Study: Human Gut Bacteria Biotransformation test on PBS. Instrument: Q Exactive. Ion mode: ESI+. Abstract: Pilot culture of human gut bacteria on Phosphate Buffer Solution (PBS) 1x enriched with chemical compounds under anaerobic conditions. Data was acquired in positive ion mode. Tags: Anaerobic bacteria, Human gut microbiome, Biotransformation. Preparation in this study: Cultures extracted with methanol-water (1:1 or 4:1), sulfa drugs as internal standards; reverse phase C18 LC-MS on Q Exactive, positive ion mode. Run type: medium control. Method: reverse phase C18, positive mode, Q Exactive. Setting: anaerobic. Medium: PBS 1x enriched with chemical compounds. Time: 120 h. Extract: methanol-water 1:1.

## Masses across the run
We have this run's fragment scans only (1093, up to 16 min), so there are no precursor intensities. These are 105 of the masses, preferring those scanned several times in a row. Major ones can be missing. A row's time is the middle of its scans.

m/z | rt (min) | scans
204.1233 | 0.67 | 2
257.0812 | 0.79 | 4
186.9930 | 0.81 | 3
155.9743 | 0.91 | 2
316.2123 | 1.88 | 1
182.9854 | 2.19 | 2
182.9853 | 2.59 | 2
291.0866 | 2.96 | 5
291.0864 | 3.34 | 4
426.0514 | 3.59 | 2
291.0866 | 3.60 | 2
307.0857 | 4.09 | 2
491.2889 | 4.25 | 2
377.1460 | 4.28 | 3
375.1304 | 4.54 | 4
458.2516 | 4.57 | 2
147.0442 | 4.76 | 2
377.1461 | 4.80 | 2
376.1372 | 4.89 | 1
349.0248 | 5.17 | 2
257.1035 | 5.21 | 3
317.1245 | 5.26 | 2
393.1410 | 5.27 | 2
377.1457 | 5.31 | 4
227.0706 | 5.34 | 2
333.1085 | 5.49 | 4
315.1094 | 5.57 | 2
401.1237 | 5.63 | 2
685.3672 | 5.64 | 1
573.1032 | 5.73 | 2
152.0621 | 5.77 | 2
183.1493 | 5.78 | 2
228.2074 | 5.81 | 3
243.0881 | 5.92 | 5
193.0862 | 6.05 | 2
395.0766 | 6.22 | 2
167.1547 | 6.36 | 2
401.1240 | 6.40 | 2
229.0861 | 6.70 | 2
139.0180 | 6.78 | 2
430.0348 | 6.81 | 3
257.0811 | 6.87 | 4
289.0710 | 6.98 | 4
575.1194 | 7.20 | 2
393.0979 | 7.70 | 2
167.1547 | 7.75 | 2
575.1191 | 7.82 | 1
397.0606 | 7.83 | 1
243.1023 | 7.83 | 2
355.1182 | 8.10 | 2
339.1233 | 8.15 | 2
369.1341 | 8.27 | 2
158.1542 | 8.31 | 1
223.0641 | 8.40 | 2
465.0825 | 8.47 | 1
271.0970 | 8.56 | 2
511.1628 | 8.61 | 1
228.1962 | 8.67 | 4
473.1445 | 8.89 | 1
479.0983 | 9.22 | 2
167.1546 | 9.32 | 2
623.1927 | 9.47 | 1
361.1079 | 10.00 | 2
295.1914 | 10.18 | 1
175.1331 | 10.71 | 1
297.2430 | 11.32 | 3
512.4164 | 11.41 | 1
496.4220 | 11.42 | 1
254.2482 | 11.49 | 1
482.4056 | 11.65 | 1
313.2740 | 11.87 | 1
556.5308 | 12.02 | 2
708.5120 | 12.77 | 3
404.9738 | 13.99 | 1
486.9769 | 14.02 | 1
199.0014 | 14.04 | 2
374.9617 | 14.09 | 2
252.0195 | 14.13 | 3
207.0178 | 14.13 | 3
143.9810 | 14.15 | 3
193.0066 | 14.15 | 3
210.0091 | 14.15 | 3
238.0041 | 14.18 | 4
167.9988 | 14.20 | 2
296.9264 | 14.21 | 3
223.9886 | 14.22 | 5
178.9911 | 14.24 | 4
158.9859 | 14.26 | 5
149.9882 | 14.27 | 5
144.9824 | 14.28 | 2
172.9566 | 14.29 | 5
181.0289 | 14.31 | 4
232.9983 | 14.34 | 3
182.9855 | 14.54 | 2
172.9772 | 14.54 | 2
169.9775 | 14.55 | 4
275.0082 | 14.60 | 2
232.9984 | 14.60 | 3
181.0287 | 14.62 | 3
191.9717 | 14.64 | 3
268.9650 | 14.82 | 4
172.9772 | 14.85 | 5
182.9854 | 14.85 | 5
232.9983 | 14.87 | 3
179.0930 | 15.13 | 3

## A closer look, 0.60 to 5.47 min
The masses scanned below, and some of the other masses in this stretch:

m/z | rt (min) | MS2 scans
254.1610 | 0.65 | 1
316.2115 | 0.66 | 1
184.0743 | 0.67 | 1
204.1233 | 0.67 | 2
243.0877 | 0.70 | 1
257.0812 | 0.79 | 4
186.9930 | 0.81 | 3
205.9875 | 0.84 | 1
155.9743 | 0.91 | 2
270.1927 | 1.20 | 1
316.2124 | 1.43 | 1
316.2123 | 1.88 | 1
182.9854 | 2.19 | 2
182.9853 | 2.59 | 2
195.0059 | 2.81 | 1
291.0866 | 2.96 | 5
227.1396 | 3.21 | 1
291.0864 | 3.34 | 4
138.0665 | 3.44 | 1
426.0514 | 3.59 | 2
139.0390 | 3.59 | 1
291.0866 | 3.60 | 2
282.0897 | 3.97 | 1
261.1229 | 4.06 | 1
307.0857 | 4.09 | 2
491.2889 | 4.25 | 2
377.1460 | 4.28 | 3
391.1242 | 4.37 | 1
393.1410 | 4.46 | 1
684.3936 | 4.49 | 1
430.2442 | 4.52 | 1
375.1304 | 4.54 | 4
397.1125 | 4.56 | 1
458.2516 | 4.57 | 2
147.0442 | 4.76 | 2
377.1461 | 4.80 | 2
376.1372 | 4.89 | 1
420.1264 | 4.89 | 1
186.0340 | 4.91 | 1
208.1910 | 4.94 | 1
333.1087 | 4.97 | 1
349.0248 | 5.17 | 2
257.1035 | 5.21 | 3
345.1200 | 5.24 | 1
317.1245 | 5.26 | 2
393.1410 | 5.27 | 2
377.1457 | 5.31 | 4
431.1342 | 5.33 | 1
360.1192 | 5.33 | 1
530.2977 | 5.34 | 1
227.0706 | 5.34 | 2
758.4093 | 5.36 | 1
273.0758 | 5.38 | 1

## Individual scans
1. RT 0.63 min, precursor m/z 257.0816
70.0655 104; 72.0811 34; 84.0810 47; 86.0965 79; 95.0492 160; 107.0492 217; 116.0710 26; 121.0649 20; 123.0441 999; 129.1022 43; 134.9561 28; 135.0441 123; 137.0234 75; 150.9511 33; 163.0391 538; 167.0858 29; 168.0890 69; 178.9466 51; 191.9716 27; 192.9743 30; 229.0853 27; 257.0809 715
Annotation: Level 2: Dihydrodaidzein | C15H12O4 | [M+H]+ | O=C1c2ccc(O)cc2OCC1c1ccc(O)cc1. Class: Phenylpropanoids and polyketides / Isoflavonoids.
Peak formulas, by exact mass: 95.0492 C6H7O+ (piece *c1ccc(O)cc1); 107.0492 C7H7O+; 121.0649 C8H9O+; 123.0441 C7H7O2+; 135.0441 C8H7O2+; 137.0234 C7H5O3+; 163.0391 C9H7O3+ (piece *C1COc2cc(O)ccc2C1=O); 229.0853 C14H13O3+ (loss of CO); 257.0809 C15H13O4+ (precursor)

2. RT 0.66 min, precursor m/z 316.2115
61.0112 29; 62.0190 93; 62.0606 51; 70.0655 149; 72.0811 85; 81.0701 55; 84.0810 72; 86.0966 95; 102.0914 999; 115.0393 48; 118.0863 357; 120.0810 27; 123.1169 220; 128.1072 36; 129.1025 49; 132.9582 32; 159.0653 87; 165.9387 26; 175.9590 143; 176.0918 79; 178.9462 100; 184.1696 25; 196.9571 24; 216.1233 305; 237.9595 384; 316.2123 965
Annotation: Tentative composition C16H30NO5+. This scan alone may not settle the call.
Peak formulas, by exact mass: 62.0606 C2H8NO+; 70.0655 C4H8N+; 72.0811 C4H10N+; 81.0701 C6H9+; 84.0810 C5H10N+; 86.0966 C5H12N+; 102.0914 C5H12NO+; 115.0393 C5H7O3+; 118.0863 C5H12NO2+; 123.1169 C9H15+; 159.0653 C7H11O4+; 176.0918 C7H14NO4+; 216.1233 C10H18NO4+; 316.2123 C16H30NO5+ (precursor)
Chance of each structure for C16H29NO5 [M+H]+: COC(=O)CCC(=O)OCCN1C(C)(C)CC(O)CC1(C)C 0.27; C=C(CC(=O)OC)OOCCN1C(C)(C)CC(O)CC1(C)C 0.11; other 0.62

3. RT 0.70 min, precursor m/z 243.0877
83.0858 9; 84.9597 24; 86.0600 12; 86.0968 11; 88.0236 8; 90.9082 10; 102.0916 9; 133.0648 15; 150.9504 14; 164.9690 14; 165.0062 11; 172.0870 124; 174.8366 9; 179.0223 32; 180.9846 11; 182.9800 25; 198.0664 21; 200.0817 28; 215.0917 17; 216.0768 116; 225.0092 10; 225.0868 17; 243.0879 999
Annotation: lumichrome, Cc1cc2nc3[nH]c(=O)[nH]c(=O)c3nc2cc1C or a close isomer (C12H10N4O2, [M+H]+). Class: Pteridines and derivatives.
Peak formulas, by exact mass: 133.0648 C9H9O+; 172.0870 C10H10N3+ (loss of C2HNO2); 198.0664 C11H8N3O+ (loss of CH3NO); 200.0817 C11H10N3O+ (loss of HNCO); 216.0768 C11H10N3O2+ (loss of HCN); 243.0879 C12H11N4O2+ (precursor)
Chance of each structure for C12H10N4O2 [M+H]+: lumichrome, Cc1cc2nc3[nH]c(=O)[nH]c(=O)c3nc2cc1C 0.45; Cc1ccc2nc3c(=O)[nH][nH]c(=O)c3nc2c1C 0.03; other 0.52

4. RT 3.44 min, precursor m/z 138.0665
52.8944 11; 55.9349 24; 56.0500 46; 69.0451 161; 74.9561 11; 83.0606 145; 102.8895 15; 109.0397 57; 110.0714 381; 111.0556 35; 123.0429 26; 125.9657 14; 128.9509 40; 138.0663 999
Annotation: Ion formula C6H8N3O+; adduct and structure open.
Peak formulas, by exact mass: 56.0500 C3H6N+ (loss of C3H2N2O); 69.0451 C3H5N2+ (loss of C3H3NO); 83.0606 C4H7N2+ (loss of C2HNO); 109.0397 C5H5N2O+ (loss of CH3N); 110.0714 C5H8N3+ (loss of CO); 111.0556 C5H7N2O+ (loss of HCN); 138.0663 C6H8N3O+ (precursor)

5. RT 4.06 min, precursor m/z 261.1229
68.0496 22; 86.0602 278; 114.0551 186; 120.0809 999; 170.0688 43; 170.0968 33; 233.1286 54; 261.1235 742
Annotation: Likely cyclo(Phe-4-Hyp), O=C1C(Cc2ccccc2)N=C(O)C2CC(O)CN12 (C14H16N2O3, [M+H]+). Class: Carboxylic acids and derivatives.
Peak formulas, by exact mass: 86.0602 C4H8NO+; 114.0551 C5H8NO2+; 120.0809 C8H10N+ phenylalanine immonium; 233.1286 C13H17N2O2+ (loss of CO); 261.1235 C14H17N2O3+ (precursor)
Chance of each structure for C14H16N2O3 [M+H]+: cyclo(Phe-4-Hyp), O=C1C(Cc2ccccc2)N=C(O)C2CC(O)CN12 0.73; cyclo(-L-Phe-D-6-Hyp), O=C1C(Cc2ccccc2)N=C(O)C2(O)CCCN12 0.10; other 0.17

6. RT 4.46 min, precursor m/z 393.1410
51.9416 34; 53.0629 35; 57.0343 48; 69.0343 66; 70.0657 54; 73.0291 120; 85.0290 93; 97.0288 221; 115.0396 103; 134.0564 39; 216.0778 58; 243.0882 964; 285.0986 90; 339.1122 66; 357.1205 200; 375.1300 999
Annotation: C17H21N4O7+; most likely C17H20N4O7 as [M+H]+. No structure assigned. Class: Pteridines and derivatives.
Peak formulas, by exact mass: 57.0343 C3H5O+; 69.0343 C4H5O+; 70.0657 C4H8N+; 73.0291 C3H5O2+; 85.0290 C4H5O2+; 97.0288 C5H5O2+; 115.0396 C5H7O3+; 216.0778 C11H10N3O2+; 243.0882 C12H11N4O2+; 285.0986 C14H13N4O3+; 357.1205 C17H17N4O5+ (loss of 2 H2O); 375.1300 C17H19N4O6+ (loss of H2O)
Chance of each structure for C17H20N4O7 [M+H]+: Cc1cc2nc3c(=O)[nH]c(=O)nc-3n(CC(O)C(O)C(O)C(O)O)c2cc1C 0.17; Cc1cc2nc3c(=O)[nH]c(=O)nc-3n(C(O)C(O)C(O)C(O)CO)c2cc1C (in silico) 0.05; other 0.78

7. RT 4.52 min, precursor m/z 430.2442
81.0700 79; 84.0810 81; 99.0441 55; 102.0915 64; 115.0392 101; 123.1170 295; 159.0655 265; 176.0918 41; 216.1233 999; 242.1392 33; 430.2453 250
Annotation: Ion formula C21H36NO8+; adduct and structure open. Class: Carboxylic acids and derivatives.
Peak formulas, by exact mass: 81.0700 C6H9+; 84.0810 C5H10N+; 99.0441 C5H7O2+; 102.0915 C5H12NO+; 115.0392 C5H7O3+; 123.1170 C9H15+; 159.0655 C7H11O4+; 176.0918 C7H14NO4+; 216.1233 C10H18NO4+; 430.2453 C21H36NO8+ (precursor)

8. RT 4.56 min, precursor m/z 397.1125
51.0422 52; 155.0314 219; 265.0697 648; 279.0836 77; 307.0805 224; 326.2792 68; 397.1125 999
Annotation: C17H18N4NaO6+; most likely C17H18N4O6 as [M+Na]+. No structure assigned.
Peak formulas, by exact mass: 155.0314 C5H8NaO4+; 265.0697 C12H10N4NaO2+; 307.0805 C14H12N4NaO3+ (loss of C3H6O3); 397.1125 C17H18N4NaO6+ (precursor)
Chance of each structure for C17H18N4O6 [M+Na]+: Cc1cc2nc3c(=O)[nH]c(=O)nc-3n(CC(O)C(O)C(=O)CO)c2cc1C 0.23; other 0.77

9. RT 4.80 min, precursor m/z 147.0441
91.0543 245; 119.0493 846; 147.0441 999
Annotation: Ion formula C9H7O2+; adduct and structure open.
Peak formulas, by exact mass: 91.0543 C7H7+ (loss of C2O2); 119.0493 C8H7O+ (loss of CO); 147.0441 C9H7O2+ (precursor)

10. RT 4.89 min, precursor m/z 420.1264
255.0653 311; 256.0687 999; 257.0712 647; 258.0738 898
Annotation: Formula candidates: C16H26N3O6S2+, score 0.17. Mass differences fit C6H10O5 to 258.0738.

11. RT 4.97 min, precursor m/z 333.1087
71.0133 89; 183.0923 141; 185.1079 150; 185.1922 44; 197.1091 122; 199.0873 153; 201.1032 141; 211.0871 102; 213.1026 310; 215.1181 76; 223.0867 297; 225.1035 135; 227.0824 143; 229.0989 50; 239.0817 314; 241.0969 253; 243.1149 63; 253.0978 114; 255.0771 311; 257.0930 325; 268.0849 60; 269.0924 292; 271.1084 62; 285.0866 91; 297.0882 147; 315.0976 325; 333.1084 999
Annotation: C16H17N2O6+; most likely C16H16N2O6 as [M+H]+. No structure assigned.
Peak formulas, by exact mass: 71.0133 C3H3O2+; 183.0923 C12H11N2+; 185.1079 C12H13N2+; 199.0873 C12H11N2O+; 201.1032 C12H13N2O+; 211.0871 C13H11N2O+; 213.1026 C13H13N2O+; 215.1181 C13H15N2O+; 223.0867 C14H11N2O+; 227.0824 C13H11N2O2+; 239.0817 C14H11N2O2+ (loss of C2H6O4); 241.0969 C14H13N2O2+ (loss of C2H4O4); 253.0978 C15H13N2O2+ (loss of CH4O4); 255.0771 C14H11N2O3+ (loss of C2H6O3); 257.0930 C14H13N2O3+ (loss of C2H4O3); 268.0849 C15H12N2O3+•; 269.0924 C15H13N2O3+ (loss of CH2O2 + H2O); 271.1084 C15H15N2O3+ (loss of CH2O3); 285.0866 C15H13N2O4+ (loss of CH4O2); 297.0882 C16H13N2O4+ (loss of 2 H2O); 315.0976 C16H15N2O5+ (loss of H2O); 333.1084 C16H17N2O6+ (precursor)

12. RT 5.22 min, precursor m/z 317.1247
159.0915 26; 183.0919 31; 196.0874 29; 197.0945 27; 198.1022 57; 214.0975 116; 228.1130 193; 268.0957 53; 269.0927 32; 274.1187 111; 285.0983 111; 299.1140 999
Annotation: C15H17N4O4+; most likely C15H16N4O4 as [M+H]+. No structure assigned.
Peak formulas, by exact mass: 198.1022 C12H12N3+; 214.0975 C12H12N3O+; 228.1130 C13H14N3O+ (loss of C2H3NO3); 274.1187 C14H16N3O3+ (loss of HNCO); 285.0983 C14H13N4O3+ (loss of CH4O); 299.1140 C15H15N4O3+ (loss of H2O)

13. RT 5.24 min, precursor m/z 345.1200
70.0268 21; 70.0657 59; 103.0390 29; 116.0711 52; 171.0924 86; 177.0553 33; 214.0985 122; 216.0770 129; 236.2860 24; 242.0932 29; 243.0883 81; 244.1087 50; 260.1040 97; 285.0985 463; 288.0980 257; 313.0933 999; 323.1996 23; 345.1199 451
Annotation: C16H17N4O5+; most likely C16H16N4O5 as [M+H]+. No structure assigned. Class: Pteridines and derivatives.
Peak formulas, by exact mass: 70.0657 C4H8N+; 116.0711 C5H10NO2+; 171.0924 C11H11N2+; 214.0985 C12H12N3O+; 216.0770 C11H10N3O2+; 243.0883 C12H11N4O2+; 244.1087 C13H14N3O2+; 260.1040 C13H14N3O3+ (loss of C3H3NO2); 285.0985 C14H13N4O3+ (loss of C2H4O2); 288.0980 C14H14N3O4+ (loss of C2H3NO); 313.0933 C15H13N4O4+ (loss of CH4O); 345.1199 C16H17N4O5+ (precursor)

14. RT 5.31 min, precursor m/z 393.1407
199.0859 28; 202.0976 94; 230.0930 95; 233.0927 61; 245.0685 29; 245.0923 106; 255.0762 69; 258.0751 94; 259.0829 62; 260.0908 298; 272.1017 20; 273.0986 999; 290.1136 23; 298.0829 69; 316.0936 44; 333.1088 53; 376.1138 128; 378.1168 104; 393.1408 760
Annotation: C17H21N4O7+; most likely C17H20N4O7 as [M+H]+. No structure assigned. Class: Pteridines and derivatives.
Peak formulas, by exact mass: 202.0976 C11H12N3O+; 230.0930 C12H12N3O2+; 233.0927 C12H13N2O3+; 245.0923 C13H13N2O3+; 255.0762 C14H11N2O3+; 259.0829 C12H11N4O3+; 260.0908 C12H12N4O3+•; 273.0986 C13H13N4O3+; 298.0829 C15H12N3O4+; 316.0936 C15H14N3O5+ (loss of C2H7NO2); 333.1088 C16H17N2O6+ (loss of CH4N2O); 376.1138 C17H18N3O7+ (loss of NH3); 378.1168 C16H18N4O7+•; 393.1408 C17H21N4O7+ (precursor)
Chance of each structure for C17H20N4O7 [M+H]+: Cc1cc2nc3c(=O)[nH]c(=O)nc-3n(CC(O)C(O)C(O)CO)c2cc1CO 0.18; COc1cc2c(cc1C)nc1c(=O)[nH]c(=O)nc-1n2CC(O)C(O)C(O)CO 0.14; Cc1cc2n(CC(O)C(O)C(O)CO)c3[nH]c(=O)[nH]c(=O)c3nc-2c(=O)c1C 0.08; Cc1cc2c(cc1C)N(CC(O)C(O)C(O)CO)C1=NC(=O)[NH+]([O-])C(=O)C1=N2 0.05; other 0.55

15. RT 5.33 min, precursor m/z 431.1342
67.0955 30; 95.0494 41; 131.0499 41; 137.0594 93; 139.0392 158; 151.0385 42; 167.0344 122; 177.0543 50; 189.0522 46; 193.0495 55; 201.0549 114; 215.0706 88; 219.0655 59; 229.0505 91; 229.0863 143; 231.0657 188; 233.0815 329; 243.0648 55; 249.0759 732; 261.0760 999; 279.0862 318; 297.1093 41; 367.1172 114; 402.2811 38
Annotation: C22H23O9+; most likely C22H22O9 as [M+H]+. No structure assigned.
Peak formulas, by exact mass: 95.0494 C6H7O+; 131.0499 C9H7O+; 137.0594 C8H9O2+; 139.0392 C7H7O3+; 151.0385 C8H7O3+; 167.0344 C8H7O4+; 177.0543 C10H9O3+; 193.0495 C10H9O4+; 201.0549 C12H9O3+; 215.0706 C13H11O3+; 219.0655 C12H11O4+; 229.0505 C13H9O4+; 229.0863 C14H13O3+; 231.0657 C13H11O4+; 233.0815 C13H13O4+; 243.0648 C14H11O4+; 249.0759 C13H13O5+; 261.0760 C14H13O5+; 279.0862 C14H15O6+; 367.1172 C21H19O6+ (loss of CH2O2 + H2O)

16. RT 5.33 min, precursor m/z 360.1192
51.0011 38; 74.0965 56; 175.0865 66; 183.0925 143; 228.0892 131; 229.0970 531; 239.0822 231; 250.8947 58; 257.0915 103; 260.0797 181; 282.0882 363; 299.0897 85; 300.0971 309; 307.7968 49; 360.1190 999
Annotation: Tentative composition C17H18N3O6+.
Peak formulas, by exact mass: 175.0865 C10H11N2O+; 183.0925 C12H11N2+; 228.0892 C13H12N2O2+•; 229.0970 C13H13N2O2+; 239.0822 C14H11N2O2+; 257.0915 C14H13N2O3+; 260.0797 C13H12N2O4+•; 282.0882 C15H12N3O3+ (loss of C2H6O3); 299.0897 C15H13N3O4+•; 300.0971 C15H14N3O4+ (loss of C2H4O2); 360.1190 C17H18N3O6+ (precursor)

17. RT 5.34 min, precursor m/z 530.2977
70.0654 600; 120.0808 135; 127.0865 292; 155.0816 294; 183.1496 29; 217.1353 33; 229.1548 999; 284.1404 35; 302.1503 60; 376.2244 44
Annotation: C27H40N5O6+; most likely C27H39N5O6 as [M+H]+. No structure assigned. Class: Polypeptides.
Peak formulas, by exact mass: 70.0654 C4H8N+; 120.0808 C8H10N+; 127.0865 C6H11N2O+; 155.0816 C7H11N2O2+; 229.1548 C11H21N2O3+; 302.1503 C16H20N3O3+
Chance of each structure for C27H39N5O6 [M+H]+: CCC(C)C(NC(=O)C1CCCN1C(=O)C(Cc1ccccc1)NC(=O)C1CCCN1C(=O)CN)C(=O)O 0.49; CC(C)CC(NC(=O)C1CCCN1C(=O)C(Cc1ccccc1)NC(=O)C1CCCN1C(=O)CN)C(=O)O 0.21; other 0.30

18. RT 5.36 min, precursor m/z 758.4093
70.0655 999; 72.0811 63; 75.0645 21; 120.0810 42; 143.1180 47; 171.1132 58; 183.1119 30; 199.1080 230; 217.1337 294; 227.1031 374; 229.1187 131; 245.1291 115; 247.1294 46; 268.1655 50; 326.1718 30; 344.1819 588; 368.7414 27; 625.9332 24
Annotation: Ion formula C37H56N7O10+; adduct and structure open. Class: Carboxylic acids and derivatives.
Peak formulas, by exact mass: 70.0655 C4H8N+; 72.0811 C4H10N+; 120.0810 C8H10N+; 143.1180 C7H15N2O+; 171.1132 C8H15N2O2+; 199.1080 C9H15N2O3+; 217.1337 C13H17N2O+; 227.1031 C10H15N2O4+; 229.1187 C10H17N2O4+; 245.1291 C14H17N2O2+; 268.1655 C13H22N3O3+; 344.1819 C15H26N3O6+

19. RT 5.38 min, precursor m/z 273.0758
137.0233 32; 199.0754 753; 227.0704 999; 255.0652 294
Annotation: C15H13O5+; most likely C15H12O5 as [M+H]+. No structure assigned.
Peak formulas, by exact mass: 199.0754 C13H11O2+ (loss of C2H2O3); 227.0704 C14H11O3+ (loss of CH2O2); 255.0652 C15H11O4+ (loss of H2O)
Chance of each structure for C15H12O5 [M+H]+: Garbanzol, O=C1c2ccc(O)cc2OC(c2ccc(O)cc2)C1O 0.48; 2,7,4'-trihydroxyisoflavanone, O=C1c2ccc(O)cc2OC(O)C1c1ccc(O)cc1 0.04; other 0.48

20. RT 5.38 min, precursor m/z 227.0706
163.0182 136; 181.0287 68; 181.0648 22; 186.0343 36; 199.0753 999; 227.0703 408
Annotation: Tentative composition C14H11O3+.
Peak formulas, by exact mass: 199.0753 C13H11O2+ (loss of CO); 227.0703 C14H11O3+ (precursor)

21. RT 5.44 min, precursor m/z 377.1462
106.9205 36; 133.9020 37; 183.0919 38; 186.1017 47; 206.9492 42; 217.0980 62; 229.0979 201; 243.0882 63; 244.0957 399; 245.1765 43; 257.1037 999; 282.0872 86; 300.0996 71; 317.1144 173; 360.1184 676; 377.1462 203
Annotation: Likely Riboflavin, Cc1cc2nc3c(=O)[nH]c(=O)nc-3n(CC(O)C(O)C(O)CO)c2cc1C (C17H20N4O6, [M+H]+). Class: Pteridines and derivatives.
Peak formulas, by exact mass: 217.0980 C12H13N2O2+; 229.0979 C13H13N2O2+; 243.0882 C12H11N4O2+ (piece *n1c2nc(=O)[nH]c(=O)c-2nc2cc(C)c(C)cc21); 244.0957 C12H12N4O2+•; 245.1765 C14H21N4+; 257.1037 C13H13N4O2+ (piece *Cn1c2nc(=O)[nH]c(=O)c-2nc2cc(C)c(C)cc21); 282.0872 C15H12N3O3+; 317.1144 C16H17N2O5+ (loss of CH4N2O); 360.1184 C17H18N3O6+ (loss of NH3); 377.1462 C17H21N4O6+ (precursor)
Chance of each structure for C17H20N4O6 [M+H]+: Riboflavin, Cc1cc2nc3c(=O)[nH]c(=O)nc-3n(CC(O)C(O)C(O)CO)c2cc1C 0.81; other 0.19

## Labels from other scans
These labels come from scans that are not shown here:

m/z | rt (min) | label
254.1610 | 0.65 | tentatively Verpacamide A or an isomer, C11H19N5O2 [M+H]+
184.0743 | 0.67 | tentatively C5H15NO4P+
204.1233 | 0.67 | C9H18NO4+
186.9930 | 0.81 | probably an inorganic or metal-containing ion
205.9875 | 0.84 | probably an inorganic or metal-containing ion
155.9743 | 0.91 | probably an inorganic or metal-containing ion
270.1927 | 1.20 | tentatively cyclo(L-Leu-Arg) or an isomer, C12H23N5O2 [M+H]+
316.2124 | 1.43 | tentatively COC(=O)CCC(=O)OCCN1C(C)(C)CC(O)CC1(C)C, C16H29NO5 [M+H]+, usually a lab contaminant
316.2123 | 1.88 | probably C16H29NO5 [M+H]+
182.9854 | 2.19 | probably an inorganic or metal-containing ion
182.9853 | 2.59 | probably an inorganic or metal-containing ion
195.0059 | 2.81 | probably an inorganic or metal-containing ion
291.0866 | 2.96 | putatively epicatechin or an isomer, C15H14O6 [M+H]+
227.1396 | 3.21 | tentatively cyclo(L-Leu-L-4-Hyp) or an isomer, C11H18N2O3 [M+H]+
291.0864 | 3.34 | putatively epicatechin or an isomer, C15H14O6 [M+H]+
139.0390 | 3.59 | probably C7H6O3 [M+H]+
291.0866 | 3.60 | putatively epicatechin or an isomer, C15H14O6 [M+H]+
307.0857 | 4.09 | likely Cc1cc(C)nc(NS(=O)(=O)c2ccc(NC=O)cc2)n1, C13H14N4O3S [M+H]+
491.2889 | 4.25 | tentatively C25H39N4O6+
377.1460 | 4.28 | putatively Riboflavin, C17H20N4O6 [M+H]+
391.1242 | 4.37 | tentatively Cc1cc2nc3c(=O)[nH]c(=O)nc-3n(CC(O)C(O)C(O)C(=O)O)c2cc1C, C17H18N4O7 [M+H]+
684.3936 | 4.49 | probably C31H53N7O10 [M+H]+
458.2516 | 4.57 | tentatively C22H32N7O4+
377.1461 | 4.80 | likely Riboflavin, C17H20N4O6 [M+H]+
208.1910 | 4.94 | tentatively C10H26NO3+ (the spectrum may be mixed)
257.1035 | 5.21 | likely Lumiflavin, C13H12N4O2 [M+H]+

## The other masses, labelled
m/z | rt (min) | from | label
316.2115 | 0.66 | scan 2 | tentatively C16H30NO5+
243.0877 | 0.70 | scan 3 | lumichrome or an isomer, C12H10N4O2 [M+H]+
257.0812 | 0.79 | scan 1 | putatively Dihydrodaidzein, C15H12O4 [M+H]+
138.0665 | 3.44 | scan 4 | C6H8N3O+
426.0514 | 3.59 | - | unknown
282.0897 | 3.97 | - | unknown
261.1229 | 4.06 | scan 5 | likely cyclo(Phe-4-Hyp), C14H16N2O3 [M+H]+
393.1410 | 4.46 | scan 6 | probably C17H20N4O7 [M+H]+
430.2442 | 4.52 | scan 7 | C21H36NO8+
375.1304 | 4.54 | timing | probably [M+H]+ of the molecule that gives 397.1125 (C17H18N4O6)
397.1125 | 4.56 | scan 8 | probably C17H18N4O6 [M+Na]+
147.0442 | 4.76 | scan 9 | C9H7O2+
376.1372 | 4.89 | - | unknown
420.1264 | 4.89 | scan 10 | unknown
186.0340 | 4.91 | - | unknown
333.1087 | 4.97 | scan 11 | probably C16H16N2O6 [M+H]+
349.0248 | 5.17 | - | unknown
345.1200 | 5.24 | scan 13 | probably C16H16N4O5 [M+H]+
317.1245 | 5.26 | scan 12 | probably C15H16N4O4 [M+H]+
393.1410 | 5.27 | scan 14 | probably C17H20N4O7 [M+H]+
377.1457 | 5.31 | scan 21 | likely Riboflavin, C17H20N4O6 [M+H]+
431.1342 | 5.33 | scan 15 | probably C22H22O9 [M+H]+
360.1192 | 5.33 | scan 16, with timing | probably [M+H-NH3]+ of the molecule that gives 377.1457 (likely Riboflavin)
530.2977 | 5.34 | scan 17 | probably C27H39N5O6 [M+H]+
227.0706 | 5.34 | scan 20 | tentatively C14H11O3+
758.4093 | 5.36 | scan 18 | C37H56N7O10+
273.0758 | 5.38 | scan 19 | probably C15H12O5 [M+H]+

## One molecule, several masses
- At 4.56 min, 2 masses probably come from one molecule, C17H18N4O6: 397.1125 [M+Na]+ and 375.1304 [M+H]+.
- At 5.31 min, 2 masses probably come from one molecule, likely Riboflavin (C17H20N4O6): 377.1457 [M+H]+ and 360.1192 [M+H-NH3]+.